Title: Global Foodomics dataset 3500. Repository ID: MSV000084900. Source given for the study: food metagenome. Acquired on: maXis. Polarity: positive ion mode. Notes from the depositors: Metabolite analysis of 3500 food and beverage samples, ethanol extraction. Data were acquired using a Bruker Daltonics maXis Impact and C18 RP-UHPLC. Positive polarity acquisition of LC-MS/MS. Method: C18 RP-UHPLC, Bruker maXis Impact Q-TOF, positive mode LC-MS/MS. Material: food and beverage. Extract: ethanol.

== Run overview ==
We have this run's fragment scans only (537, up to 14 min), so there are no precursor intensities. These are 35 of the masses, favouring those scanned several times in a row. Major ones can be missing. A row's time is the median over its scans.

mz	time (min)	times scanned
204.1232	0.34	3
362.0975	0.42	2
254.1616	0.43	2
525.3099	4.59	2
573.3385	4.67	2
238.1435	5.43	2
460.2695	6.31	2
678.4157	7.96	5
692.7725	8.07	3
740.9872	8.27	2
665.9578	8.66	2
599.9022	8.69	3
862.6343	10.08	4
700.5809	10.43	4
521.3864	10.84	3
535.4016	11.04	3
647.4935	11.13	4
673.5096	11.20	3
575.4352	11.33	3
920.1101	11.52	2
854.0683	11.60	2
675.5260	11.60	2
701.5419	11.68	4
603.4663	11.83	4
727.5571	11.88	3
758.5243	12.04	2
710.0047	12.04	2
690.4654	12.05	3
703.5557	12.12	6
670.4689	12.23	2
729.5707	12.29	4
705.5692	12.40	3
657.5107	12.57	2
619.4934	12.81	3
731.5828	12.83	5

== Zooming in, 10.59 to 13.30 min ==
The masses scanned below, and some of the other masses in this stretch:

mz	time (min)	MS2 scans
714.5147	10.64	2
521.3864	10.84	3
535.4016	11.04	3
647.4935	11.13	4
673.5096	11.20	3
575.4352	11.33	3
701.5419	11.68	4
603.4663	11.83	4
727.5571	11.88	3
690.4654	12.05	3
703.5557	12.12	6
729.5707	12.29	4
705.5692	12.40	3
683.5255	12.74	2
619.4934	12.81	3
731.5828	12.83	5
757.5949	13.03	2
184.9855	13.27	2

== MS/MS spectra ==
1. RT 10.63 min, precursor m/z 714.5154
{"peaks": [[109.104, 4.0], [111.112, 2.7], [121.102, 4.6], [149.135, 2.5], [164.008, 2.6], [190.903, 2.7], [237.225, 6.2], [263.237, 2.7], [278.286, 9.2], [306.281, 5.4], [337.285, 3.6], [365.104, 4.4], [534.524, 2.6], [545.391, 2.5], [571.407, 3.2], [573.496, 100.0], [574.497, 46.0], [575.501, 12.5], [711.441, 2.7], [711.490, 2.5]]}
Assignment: Best ion formula, uncertain: C40H74O8P+. The selected precursor is its M+1 isotope peak.

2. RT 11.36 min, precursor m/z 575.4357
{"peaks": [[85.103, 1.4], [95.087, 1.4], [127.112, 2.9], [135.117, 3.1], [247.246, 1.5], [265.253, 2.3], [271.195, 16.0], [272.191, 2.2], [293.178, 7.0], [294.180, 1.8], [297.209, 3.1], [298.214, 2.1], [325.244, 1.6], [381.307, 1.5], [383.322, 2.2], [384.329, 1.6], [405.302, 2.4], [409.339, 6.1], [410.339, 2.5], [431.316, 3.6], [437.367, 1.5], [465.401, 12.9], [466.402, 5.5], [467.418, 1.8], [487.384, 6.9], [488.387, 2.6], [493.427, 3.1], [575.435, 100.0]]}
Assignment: Fragments with one fitting formula: 135.117 C10H15+, 127.112 C8H15O+.

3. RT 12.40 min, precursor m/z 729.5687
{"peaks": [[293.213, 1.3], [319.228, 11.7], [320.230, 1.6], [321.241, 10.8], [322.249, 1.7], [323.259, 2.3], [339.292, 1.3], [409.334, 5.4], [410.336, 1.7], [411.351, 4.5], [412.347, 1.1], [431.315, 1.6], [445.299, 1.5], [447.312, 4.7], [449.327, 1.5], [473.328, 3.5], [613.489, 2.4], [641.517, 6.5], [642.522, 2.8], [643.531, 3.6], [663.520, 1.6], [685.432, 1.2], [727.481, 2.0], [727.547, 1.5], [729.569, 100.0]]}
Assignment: Best ion formula, uncertain: C43H78NaO7+.
Peak assignments:
- 293.213 C18H29O3+
- 319.228 C20H31O3+
- 321.241 C18H34NaO3+
- 323.259 C20H35O3+
- 339.292 C21H39O3+
- 409.334 C25H45O4+
- 447.312 C27H43O5+
- 449.327 C27H45O5+
- 641.517 C41H69O5+
- 729.569 C43H78NaO7+ precursor

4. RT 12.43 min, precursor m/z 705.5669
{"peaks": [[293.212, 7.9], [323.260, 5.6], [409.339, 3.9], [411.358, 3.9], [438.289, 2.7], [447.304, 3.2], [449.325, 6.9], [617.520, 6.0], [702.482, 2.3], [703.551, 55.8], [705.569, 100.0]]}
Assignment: Best ion formula, uncertain: C41H78NaO7+.

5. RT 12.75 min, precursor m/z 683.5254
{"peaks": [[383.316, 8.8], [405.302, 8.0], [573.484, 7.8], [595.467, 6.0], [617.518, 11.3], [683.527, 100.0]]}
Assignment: Best ion formula, uncertain: C41H72NaO6+. A better scan would help confirm this.
Peak assignments:
- 405.302 C25H41O4+
- 573.484 C35H66NaO4+
- 683.527 C41H72NaO6+ precursor

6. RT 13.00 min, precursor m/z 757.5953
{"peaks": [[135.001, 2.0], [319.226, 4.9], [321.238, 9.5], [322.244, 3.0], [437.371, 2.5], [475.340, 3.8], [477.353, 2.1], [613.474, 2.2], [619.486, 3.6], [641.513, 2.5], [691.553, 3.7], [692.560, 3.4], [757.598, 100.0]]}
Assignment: Best ion formula, uncertain: C45H82NaO7+. A better scan would help confirm this.

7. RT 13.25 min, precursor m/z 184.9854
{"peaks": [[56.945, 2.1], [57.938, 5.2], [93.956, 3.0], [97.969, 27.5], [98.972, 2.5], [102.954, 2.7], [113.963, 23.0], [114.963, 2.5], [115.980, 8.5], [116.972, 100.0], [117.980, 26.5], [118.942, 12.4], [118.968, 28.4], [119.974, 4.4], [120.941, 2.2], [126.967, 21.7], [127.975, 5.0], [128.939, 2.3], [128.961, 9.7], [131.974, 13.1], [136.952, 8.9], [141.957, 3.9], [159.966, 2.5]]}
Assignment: Likely inorganic or metal-containing ion.

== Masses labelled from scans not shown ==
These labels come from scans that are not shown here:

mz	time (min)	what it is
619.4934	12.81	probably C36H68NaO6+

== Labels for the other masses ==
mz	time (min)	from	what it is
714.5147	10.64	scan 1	perhaps an isotope peak of C40H74O8P+
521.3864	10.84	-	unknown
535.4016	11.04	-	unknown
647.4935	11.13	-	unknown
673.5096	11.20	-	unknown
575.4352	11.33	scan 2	unknown
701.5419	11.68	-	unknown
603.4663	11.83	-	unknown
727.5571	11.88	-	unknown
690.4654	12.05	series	probably a PEG-type polymer or detergent, in a series with steps of C2H4O
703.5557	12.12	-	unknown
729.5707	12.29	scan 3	tentatively C43H78NaO7+
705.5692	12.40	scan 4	tentatively C41H78NaO7+
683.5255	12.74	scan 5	tentatively C41H72NaO6+
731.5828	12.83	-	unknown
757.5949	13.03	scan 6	tentatively C45H82NaO7+
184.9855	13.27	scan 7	probably an inorganic or metal-containing ion